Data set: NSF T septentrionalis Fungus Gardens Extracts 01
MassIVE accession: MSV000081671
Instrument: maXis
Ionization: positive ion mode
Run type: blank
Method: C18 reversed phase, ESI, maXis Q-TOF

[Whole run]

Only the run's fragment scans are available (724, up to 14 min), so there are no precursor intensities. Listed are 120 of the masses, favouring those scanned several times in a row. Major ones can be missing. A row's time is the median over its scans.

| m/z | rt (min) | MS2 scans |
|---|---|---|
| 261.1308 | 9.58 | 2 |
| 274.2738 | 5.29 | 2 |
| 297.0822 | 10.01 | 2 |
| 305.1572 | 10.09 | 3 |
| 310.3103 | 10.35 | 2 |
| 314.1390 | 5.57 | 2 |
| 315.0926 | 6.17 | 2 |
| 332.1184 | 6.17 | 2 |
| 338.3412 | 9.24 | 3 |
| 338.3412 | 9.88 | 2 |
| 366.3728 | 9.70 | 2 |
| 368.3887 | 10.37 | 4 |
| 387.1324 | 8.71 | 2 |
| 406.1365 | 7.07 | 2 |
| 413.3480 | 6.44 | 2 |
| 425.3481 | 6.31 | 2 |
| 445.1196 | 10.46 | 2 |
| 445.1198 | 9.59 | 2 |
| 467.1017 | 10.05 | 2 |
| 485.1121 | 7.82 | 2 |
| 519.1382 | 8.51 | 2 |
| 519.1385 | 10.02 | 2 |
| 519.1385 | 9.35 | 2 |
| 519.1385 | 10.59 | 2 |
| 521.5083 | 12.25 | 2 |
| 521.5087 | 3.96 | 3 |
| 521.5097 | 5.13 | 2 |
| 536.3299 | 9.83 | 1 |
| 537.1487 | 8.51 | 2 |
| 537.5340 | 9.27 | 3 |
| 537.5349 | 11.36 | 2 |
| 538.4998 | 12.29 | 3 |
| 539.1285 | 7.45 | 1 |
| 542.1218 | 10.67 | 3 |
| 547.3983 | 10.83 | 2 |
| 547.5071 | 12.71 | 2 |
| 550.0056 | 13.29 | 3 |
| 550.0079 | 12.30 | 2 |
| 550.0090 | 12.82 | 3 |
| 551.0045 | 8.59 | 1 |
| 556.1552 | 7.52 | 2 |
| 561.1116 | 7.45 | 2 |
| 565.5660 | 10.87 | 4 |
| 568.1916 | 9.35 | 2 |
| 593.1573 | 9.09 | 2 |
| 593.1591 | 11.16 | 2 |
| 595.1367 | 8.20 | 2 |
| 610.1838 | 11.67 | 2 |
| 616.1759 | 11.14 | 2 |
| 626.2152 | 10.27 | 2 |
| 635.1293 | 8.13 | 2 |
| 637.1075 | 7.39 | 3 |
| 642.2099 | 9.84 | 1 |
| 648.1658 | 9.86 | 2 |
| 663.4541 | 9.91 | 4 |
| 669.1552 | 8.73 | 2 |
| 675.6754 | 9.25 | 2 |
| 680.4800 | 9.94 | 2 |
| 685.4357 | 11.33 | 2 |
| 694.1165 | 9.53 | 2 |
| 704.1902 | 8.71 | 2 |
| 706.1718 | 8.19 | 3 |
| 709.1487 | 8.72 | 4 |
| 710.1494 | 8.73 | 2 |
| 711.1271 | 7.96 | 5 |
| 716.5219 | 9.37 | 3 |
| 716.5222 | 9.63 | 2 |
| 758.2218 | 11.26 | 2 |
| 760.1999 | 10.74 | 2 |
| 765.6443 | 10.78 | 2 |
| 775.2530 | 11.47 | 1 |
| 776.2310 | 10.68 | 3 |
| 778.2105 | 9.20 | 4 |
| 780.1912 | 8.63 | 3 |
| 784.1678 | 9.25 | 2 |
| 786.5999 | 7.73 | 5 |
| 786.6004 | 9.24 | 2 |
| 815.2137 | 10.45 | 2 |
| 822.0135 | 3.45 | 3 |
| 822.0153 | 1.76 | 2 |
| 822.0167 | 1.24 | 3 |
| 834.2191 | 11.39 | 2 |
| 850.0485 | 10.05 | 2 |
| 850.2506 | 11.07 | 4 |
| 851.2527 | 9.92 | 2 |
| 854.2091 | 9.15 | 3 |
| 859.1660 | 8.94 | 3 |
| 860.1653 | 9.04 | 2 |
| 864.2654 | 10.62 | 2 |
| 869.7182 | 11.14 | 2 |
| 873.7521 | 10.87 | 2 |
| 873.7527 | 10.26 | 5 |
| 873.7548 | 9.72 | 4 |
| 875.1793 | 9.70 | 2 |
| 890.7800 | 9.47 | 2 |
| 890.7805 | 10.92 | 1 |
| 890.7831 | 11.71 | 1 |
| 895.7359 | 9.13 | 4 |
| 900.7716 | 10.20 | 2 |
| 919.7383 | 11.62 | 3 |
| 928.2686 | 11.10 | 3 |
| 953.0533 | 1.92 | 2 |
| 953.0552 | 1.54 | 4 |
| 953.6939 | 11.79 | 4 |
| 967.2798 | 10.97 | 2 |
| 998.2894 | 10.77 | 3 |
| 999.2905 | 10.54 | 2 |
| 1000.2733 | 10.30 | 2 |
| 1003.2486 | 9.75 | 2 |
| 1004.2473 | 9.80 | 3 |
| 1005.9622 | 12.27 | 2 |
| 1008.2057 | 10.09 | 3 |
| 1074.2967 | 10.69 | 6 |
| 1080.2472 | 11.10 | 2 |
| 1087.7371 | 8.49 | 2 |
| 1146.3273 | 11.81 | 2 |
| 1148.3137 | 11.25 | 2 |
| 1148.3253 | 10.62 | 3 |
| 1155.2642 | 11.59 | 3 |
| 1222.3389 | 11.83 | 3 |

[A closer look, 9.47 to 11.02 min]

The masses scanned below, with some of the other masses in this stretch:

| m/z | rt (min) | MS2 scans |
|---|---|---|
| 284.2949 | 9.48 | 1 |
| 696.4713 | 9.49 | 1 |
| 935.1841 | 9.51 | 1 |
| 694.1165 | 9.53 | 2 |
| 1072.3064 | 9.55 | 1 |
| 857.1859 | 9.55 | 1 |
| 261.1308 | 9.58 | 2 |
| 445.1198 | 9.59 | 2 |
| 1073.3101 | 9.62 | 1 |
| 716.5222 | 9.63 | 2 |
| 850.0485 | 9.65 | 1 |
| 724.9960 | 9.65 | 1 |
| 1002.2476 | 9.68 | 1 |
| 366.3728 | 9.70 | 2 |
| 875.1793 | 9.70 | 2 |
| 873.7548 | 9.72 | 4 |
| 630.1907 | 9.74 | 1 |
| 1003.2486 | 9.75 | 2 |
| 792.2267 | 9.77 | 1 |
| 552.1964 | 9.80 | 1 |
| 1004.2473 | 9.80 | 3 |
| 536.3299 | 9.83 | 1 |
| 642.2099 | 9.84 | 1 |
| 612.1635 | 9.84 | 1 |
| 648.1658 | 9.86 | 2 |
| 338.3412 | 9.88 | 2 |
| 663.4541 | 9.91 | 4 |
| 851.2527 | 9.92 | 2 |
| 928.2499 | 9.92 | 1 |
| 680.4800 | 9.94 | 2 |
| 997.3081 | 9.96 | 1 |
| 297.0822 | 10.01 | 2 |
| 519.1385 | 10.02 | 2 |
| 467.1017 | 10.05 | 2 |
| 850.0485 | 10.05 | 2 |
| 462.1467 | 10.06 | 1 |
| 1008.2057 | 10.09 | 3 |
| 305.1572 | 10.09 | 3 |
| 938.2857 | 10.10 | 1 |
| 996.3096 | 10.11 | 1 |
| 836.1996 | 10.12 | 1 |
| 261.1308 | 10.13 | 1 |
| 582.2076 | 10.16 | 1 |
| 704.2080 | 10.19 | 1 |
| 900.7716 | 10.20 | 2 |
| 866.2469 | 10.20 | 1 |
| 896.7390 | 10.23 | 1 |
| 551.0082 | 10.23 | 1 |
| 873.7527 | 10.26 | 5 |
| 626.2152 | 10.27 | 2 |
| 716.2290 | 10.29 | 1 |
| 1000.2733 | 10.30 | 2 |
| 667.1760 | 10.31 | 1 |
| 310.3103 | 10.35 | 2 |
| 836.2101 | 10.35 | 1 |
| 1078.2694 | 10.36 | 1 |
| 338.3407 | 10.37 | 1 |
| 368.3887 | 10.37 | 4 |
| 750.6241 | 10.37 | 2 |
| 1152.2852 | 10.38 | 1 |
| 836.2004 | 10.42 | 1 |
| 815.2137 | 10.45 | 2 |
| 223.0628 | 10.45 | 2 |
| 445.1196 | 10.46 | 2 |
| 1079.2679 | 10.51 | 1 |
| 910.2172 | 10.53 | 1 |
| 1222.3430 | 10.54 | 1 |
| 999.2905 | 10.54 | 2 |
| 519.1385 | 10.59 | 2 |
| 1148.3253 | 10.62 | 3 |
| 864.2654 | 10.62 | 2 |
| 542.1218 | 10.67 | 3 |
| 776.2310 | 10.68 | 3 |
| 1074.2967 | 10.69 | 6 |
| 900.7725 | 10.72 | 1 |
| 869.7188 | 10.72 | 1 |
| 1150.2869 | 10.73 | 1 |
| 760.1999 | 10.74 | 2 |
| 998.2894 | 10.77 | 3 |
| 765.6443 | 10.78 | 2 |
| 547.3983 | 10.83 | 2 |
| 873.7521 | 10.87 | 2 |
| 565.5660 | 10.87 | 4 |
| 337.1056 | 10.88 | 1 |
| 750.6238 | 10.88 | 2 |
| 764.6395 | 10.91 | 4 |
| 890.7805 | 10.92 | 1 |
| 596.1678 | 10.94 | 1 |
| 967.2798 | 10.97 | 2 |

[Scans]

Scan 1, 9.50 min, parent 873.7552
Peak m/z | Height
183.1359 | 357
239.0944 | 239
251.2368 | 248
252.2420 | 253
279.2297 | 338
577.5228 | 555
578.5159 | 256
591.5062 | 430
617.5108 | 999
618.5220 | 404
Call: Tentative composition C55H101O7+. This ion alone may not settle the call.

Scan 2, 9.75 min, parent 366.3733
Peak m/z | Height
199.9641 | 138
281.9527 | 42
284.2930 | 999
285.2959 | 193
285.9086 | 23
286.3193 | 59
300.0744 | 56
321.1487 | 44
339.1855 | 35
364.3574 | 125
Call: Tentative composition C24H48NO+. A better scan would help confirm this.

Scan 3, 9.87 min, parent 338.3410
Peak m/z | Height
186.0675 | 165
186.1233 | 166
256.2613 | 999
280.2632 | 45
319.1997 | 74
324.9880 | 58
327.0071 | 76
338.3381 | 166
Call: Ion formula C22H44NO+; adduct and structure open. A better scan would help confirm this.

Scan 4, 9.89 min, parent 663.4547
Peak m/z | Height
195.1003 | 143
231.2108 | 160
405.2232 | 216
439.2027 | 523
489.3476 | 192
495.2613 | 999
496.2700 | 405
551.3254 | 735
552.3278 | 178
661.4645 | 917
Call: Ion formula C42H64O4P+; adduct and structure open.

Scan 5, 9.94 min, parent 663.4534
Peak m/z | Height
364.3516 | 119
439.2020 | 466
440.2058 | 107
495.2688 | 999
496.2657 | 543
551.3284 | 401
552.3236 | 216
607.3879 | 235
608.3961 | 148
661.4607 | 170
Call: Ion formula C42H64O4P+; adduct and structure open. A better scan would help confirm this.

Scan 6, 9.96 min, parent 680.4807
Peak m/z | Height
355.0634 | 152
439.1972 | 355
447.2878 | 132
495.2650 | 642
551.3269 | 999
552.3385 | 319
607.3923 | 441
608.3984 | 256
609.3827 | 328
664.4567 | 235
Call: Tentative composition C42H67NO4P+.
Fragment ions: 608.3984 C38H57O4P+•; 607.3923 C38H56O4P+; 552.3385 C34H49O4P+•; 551.3269 C34H48O4P+; 495.2650 C30H40O4P+
Candidates for C42H63O4P [M+NH4]+, with the chance of each: Tris(2,4-di-tert-butylphenyl)phosphate, CC(C)(C)c1ccc(OP(=O)(Oc2ccc(C(C)(C)C)cc2C(C)(C)C)Oc2ccc(C(C)(C)C)cc2C(C)(C)C)c(C(C)(C)C)c1, p=0.18; something else, p=0.82

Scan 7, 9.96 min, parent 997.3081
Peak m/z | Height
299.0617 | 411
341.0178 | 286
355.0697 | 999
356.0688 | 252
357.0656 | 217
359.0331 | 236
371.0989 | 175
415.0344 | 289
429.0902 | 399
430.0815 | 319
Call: Likely siloxane background ion. A better scan would help confirm this.

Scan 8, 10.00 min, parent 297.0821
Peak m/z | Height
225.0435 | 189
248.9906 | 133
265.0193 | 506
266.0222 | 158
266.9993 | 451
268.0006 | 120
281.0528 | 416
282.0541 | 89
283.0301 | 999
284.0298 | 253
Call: Likely siloxane background ion. A better scan would help confirm this.

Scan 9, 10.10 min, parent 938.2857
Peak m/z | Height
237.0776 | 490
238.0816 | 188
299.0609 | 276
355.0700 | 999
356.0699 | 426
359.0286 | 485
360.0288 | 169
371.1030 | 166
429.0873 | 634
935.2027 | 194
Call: Likely siloxane background ion.

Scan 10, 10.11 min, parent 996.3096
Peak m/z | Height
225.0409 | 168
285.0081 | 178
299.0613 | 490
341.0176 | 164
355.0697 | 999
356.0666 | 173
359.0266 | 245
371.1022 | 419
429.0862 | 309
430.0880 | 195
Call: Likely siloxane background ion.

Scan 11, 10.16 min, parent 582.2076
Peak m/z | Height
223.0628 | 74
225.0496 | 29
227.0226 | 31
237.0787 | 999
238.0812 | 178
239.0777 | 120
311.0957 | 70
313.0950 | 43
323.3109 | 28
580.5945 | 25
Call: Formula candidates: C29H32N3O10+, score 0.10.

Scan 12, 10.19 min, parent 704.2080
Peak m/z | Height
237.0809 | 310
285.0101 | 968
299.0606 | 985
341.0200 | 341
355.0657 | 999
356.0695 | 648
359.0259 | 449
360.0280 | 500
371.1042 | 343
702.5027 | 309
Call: Likely siloxane background ion. A better scan would help confirm this.

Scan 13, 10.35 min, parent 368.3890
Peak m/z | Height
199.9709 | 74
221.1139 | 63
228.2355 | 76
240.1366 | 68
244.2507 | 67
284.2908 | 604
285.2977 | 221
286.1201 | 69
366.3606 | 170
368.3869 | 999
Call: Ion formula C24H50NO+; adduct and structure open. A better scan would help confirm this.

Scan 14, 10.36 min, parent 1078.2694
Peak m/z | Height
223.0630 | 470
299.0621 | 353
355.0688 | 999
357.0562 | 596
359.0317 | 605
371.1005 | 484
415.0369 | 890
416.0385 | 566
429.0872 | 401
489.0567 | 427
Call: Likely siloxane background ion.

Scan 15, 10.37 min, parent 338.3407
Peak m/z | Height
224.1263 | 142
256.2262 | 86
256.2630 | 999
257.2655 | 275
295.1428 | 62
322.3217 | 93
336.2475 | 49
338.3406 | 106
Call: C22H44NO+; most likely C22H43NO as [M+H]+. No structure assigned.
Fragment ions: 338.3406 C22H44NO+ precursor; 256.2630 C16H34NO+
Candidates for C22H43NO [M+H]+, with the chance of each: N-cyclohexylhexadecanamide, CCCCCCCCCCCCCCCC(=O)NC1CCCCC1, p=0.34; something else, p=0.66

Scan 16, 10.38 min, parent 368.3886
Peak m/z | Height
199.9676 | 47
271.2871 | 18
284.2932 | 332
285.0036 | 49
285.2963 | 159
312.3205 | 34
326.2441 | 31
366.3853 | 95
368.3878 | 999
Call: Tentative composition C24H50NO+. A better scan would help confirm this.

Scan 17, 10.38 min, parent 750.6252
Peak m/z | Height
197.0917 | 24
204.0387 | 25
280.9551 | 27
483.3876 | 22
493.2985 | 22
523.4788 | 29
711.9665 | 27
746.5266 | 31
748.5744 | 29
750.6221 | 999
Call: Tentative composition C45H84NO7+. A better scan would help confirm this.

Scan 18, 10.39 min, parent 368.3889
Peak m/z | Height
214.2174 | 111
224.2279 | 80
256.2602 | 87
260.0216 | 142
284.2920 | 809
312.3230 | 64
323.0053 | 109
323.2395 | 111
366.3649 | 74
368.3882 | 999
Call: Tentative composition C24H50NO+. A better scan would help confirm this.

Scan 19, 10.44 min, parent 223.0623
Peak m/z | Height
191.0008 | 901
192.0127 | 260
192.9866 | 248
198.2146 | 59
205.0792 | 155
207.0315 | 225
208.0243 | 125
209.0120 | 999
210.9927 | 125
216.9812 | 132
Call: Likely metal adduct ion.

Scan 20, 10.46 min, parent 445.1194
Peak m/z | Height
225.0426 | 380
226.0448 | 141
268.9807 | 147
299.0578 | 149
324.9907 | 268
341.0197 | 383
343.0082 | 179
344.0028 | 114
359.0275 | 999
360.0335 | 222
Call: Likely siloxane background ion.

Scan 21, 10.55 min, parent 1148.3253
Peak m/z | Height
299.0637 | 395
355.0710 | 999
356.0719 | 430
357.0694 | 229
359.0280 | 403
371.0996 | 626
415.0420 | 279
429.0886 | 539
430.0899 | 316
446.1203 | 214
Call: Likely siloxane background ion.

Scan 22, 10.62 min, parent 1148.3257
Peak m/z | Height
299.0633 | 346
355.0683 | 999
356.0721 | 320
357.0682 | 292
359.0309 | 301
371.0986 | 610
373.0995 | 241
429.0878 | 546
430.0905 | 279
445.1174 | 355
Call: Likely siloxane background ion.

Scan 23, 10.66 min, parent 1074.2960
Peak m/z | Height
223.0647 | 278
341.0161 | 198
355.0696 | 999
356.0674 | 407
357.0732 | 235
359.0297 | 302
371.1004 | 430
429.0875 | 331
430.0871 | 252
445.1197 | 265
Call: Likely siloxane background ion.

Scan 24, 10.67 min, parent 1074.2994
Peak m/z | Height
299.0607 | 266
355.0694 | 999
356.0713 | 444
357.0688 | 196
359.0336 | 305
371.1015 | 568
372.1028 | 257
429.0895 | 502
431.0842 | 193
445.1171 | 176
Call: Likely siloxane background ion.

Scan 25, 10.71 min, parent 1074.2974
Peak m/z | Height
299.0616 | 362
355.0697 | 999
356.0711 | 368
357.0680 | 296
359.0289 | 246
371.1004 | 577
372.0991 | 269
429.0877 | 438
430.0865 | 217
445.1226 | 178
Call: Likely siloxane background ion.

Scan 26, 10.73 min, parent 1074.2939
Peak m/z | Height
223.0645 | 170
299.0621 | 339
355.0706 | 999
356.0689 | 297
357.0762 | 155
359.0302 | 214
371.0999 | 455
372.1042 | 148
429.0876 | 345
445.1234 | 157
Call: Likely siloxane background ion.

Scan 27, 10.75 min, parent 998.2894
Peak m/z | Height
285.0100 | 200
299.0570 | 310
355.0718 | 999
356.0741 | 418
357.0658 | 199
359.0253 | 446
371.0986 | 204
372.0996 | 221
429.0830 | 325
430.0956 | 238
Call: Likely siloxane background ion. A better scan would help confirm this.

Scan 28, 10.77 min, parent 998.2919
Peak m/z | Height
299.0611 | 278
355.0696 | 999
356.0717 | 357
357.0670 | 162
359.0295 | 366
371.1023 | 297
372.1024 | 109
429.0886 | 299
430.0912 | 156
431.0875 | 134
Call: Likely siloxane background ion.

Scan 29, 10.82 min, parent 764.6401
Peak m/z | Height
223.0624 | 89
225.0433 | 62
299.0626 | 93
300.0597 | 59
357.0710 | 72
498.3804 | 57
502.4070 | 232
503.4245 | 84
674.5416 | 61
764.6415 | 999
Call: Tentative composition C46H86NO7+.

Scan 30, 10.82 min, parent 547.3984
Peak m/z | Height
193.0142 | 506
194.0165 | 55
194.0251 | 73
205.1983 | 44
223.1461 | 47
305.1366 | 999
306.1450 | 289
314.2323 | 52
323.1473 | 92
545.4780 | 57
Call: C33H55O6+; most likely C33H54O6 as [M+H]+. No structure assigned.
Fragment ions: 323.1473 C17H23O6+; 306.1450 C17H22O5+•; 305.1366 C17H21O5+
Candidates for C33H54O6 [M+H]+, with the chance of each: Tris(2-ethylhexyl)trimellitate, CCCCC(CC)COC(=O)c1ccc(C(=O)OCC(CC)CCCC)c(C(=O)OCC(CC)CCCC)c1, p=0.27; trioctyl benzene-1,2,4-tricarboxylate, CCCCCCCCOC(=O)c1ccc(C(=O)OCCCCCCCC)c(C(=O)OCCCCCCCC)c1, p=0.19; tris(6-methylheptyl) benzene-1,2,4-tricarboxylate, CC(C)CCCCCOC(=O)c1ccc(C(=O)OCCCCCC(C)C)c(C(=O)OCCCCCC(C)C)c1, p=0.05; trioctan-2-yl benzene-1,2,4-tricarboxylate, CCCCCCC(C)OC(=O)c1ccc(C(=O)OC(C)CCCCCC)c(C(=O)OC(C)CCCCCC)c1, p=0.04; something else, p=0.45

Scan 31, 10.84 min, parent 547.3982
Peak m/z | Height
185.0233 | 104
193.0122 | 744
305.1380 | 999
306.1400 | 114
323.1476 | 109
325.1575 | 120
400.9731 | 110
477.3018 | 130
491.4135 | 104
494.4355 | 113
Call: C33H55O6+; most likely C33H54O6 as [M+H]+. No structure assigned.
Fragment ions: 323.1476 C17H23O6+; 305.1380 C17H21O5+; 193.0122 C9H5O5+

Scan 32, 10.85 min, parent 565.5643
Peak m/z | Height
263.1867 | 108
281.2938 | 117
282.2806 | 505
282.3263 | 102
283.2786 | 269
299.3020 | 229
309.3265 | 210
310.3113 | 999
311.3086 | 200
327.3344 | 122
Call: Ion formula C36H73N2O2+; adduct and structure open. A better scan would help confirm this.

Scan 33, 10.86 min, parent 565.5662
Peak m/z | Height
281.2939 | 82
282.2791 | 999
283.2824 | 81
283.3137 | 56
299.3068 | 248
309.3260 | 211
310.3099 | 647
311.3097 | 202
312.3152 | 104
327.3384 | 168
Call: Ion formula C36H73N2O2+; adduct and structure open. A better scan would help confirm this.
Fragment ions: 310.3099 C20H40NO+; 309.3260 C20H41N2+; 299.3068 C18H39N2O+; 282.2791 C18H36NO+; 281.2939 C18H37N2+
Candidates for C36H72N2O2 [M+H]+, with the chance of each: N-[2-(hexadecanoylamino)ethyl]octadecanamide, CCCCCCCCCCCCCCCCCC(=O)NCCNC(=O)CCCCCCCCCCCCCCC, p=0.25; N-[4-(hexadecanoylamino)butyl]hexadecanamide, CCCCCCCCCCCCCCCC(=O)NCCCCNC(=O)CCCCCCCCCCCCCCC, p=0.12; something else, p=0.63

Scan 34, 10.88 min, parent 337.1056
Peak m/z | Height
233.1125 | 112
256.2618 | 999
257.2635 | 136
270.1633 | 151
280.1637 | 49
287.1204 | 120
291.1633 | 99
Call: Tentative composition C20H17O5+. Possibly formed in the source. Much of the strong signal is not assigned to this ion.

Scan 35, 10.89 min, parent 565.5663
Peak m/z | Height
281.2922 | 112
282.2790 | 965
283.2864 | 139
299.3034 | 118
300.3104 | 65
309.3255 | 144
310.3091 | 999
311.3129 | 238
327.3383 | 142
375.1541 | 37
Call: [M+H]+ of C36H72N2O2; probably N-[2-(hexadecanoylamino)ethyl]octadecanamide, CCCCCCCCCCCCCCCCCC(=O)NCCNC(=O)CCCCCCCCCCCCCCC or a near isomer.
Fragment ions: 310.3091 C20H40NO+; 309.3255 C20H41N2+; 282.2790 C18H36NO+

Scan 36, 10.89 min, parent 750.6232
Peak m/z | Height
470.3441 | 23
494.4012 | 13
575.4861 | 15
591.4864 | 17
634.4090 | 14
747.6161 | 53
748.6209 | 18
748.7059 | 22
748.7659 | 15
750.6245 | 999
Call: Tentative composition C45H84NO7+.

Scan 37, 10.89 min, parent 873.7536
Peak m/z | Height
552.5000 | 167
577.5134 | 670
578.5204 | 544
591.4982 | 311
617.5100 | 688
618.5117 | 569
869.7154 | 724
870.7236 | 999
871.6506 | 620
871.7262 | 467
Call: Ion formula C55H101O7+; adduct and structure open. This ion alone may not settle the call.

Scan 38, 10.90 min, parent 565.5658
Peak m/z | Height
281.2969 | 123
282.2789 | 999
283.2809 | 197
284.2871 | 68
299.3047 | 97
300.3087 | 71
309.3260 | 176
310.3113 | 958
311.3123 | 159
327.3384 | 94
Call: [M+H]+ of C36H72N2O2; a weak lead is N-[2-(hexadecanoylamino)ethyl]octadecanamide, CCCCCCCCCCCCCCCCCC(=O)NCCNC(=O)CCCCCCCCCCCCCCC or something close to it. A better scan would help confirm this.
Fragment ions: 310.3113 C20H40NO+; 309.3260 C20H41N2+; 299.3047 C18H39N2O+; 282.2789 C18H36NO+

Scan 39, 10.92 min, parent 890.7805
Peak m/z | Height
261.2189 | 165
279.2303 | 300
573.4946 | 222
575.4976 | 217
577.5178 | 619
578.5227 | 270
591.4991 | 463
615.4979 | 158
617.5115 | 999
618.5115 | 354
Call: Ion formula C55H104NO7+; adduct and structure open.
Fragment ions: 618.5115 C38H68NO5+; 617.5115 C39H69O5+; 591.4991 C37H67O5+; 577.5178 C37H69O4+; 279.2303 C18H31O2+

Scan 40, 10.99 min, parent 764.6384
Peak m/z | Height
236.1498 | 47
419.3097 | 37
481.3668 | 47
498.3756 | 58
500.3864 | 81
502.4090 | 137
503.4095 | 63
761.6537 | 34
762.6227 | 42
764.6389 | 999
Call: Tentative composition C46H86NO7+.

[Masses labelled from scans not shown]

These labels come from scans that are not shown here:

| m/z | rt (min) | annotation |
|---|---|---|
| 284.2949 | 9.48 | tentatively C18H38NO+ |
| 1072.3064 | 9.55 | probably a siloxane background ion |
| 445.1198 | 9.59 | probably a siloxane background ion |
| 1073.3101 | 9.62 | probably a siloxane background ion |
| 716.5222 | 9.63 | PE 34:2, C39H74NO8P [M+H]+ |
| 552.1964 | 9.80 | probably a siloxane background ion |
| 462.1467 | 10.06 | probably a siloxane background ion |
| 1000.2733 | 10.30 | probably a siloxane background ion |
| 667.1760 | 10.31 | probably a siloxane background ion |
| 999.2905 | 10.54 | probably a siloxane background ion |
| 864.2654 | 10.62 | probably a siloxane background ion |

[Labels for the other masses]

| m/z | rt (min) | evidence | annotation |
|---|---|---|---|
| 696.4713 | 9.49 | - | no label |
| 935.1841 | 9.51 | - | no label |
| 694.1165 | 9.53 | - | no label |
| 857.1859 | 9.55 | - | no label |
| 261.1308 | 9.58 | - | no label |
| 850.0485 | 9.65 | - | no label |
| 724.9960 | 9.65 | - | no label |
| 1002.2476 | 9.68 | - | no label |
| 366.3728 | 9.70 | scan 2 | tentatively C24H48NO+ |
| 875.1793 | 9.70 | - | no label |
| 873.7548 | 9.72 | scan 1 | tentatively C55H101O7+ |
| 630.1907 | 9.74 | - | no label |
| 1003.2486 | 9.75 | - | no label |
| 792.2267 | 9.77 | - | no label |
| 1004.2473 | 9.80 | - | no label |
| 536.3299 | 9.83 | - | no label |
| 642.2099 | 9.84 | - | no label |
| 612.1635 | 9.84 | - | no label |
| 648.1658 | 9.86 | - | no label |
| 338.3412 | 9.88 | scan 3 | probably C22H44NO+ |
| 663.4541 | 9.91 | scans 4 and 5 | probably C42H64O4P+ |
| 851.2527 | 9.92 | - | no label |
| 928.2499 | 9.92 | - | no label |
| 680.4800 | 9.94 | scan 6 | tentatively C42H67NO4P+ |
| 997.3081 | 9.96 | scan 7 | probably a siloxane background ion |
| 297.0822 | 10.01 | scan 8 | probably a siloxane background ion |
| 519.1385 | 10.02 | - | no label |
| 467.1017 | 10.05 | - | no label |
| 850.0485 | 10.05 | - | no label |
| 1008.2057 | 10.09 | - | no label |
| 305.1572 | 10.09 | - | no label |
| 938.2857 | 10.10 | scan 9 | probably a siloxane background ion |
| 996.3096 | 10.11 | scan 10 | probably a siloxane background ion |
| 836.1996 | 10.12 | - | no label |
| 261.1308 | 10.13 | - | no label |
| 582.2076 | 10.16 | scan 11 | no label |
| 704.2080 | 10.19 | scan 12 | probably a siloxane background ion |
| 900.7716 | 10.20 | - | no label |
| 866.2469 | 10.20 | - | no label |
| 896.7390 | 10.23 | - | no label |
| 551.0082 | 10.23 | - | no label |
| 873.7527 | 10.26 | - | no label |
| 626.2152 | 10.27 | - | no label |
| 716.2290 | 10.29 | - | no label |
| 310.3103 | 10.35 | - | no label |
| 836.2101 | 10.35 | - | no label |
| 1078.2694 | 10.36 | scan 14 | probably a siloxane background ion |
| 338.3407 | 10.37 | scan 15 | probably C22H43NO [M+H]+ |
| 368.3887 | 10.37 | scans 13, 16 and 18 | probably C24H50NO+ |
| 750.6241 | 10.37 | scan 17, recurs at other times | tentatively C45H84NO7+ (perhaps background, or a peak's tail) |
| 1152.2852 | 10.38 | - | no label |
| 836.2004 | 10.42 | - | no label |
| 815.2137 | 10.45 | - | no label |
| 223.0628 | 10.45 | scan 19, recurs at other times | probably a metal adduct ion (perhaps background, or a peak's tail) |
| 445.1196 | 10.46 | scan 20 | probably a siloxane background ion |
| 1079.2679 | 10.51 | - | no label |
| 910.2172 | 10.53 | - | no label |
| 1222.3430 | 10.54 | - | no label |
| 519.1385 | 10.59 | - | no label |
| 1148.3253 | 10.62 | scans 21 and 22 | probably a siloxane background ion |
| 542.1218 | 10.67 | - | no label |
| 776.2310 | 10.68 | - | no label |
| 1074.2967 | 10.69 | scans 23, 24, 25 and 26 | probably a siloxane background ion |
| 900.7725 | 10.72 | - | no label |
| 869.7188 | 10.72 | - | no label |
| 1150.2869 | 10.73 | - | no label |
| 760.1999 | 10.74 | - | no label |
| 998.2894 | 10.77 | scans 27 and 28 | probably a siloxane background ion |
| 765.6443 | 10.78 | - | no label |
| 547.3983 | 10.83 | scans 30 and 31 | probably C33H54O6 [M+H]+ |
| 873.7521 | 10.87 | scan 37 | probably C55H101O7+ |
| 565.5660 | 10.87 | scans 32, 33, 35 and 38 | likely N-[2-(hexadecanoylamino)ethyl]octadecanamide or an isomer, C36H72N2O2 [M+H]+, usually a lab contaminant |
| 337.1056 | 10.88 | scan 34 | tentatively C20H17O5+ (the spectrum may be mixed) |
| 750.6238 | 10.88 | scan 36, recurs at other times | tentatively C45H84NO7+ (perhaps background, or a peak's tail) |
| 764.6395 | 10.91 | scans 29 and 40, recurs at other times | tentatively C46H86NO7+ (perhaps background, or a peak's tail) |
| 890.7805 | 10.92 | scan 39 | C55H104NO7+ |
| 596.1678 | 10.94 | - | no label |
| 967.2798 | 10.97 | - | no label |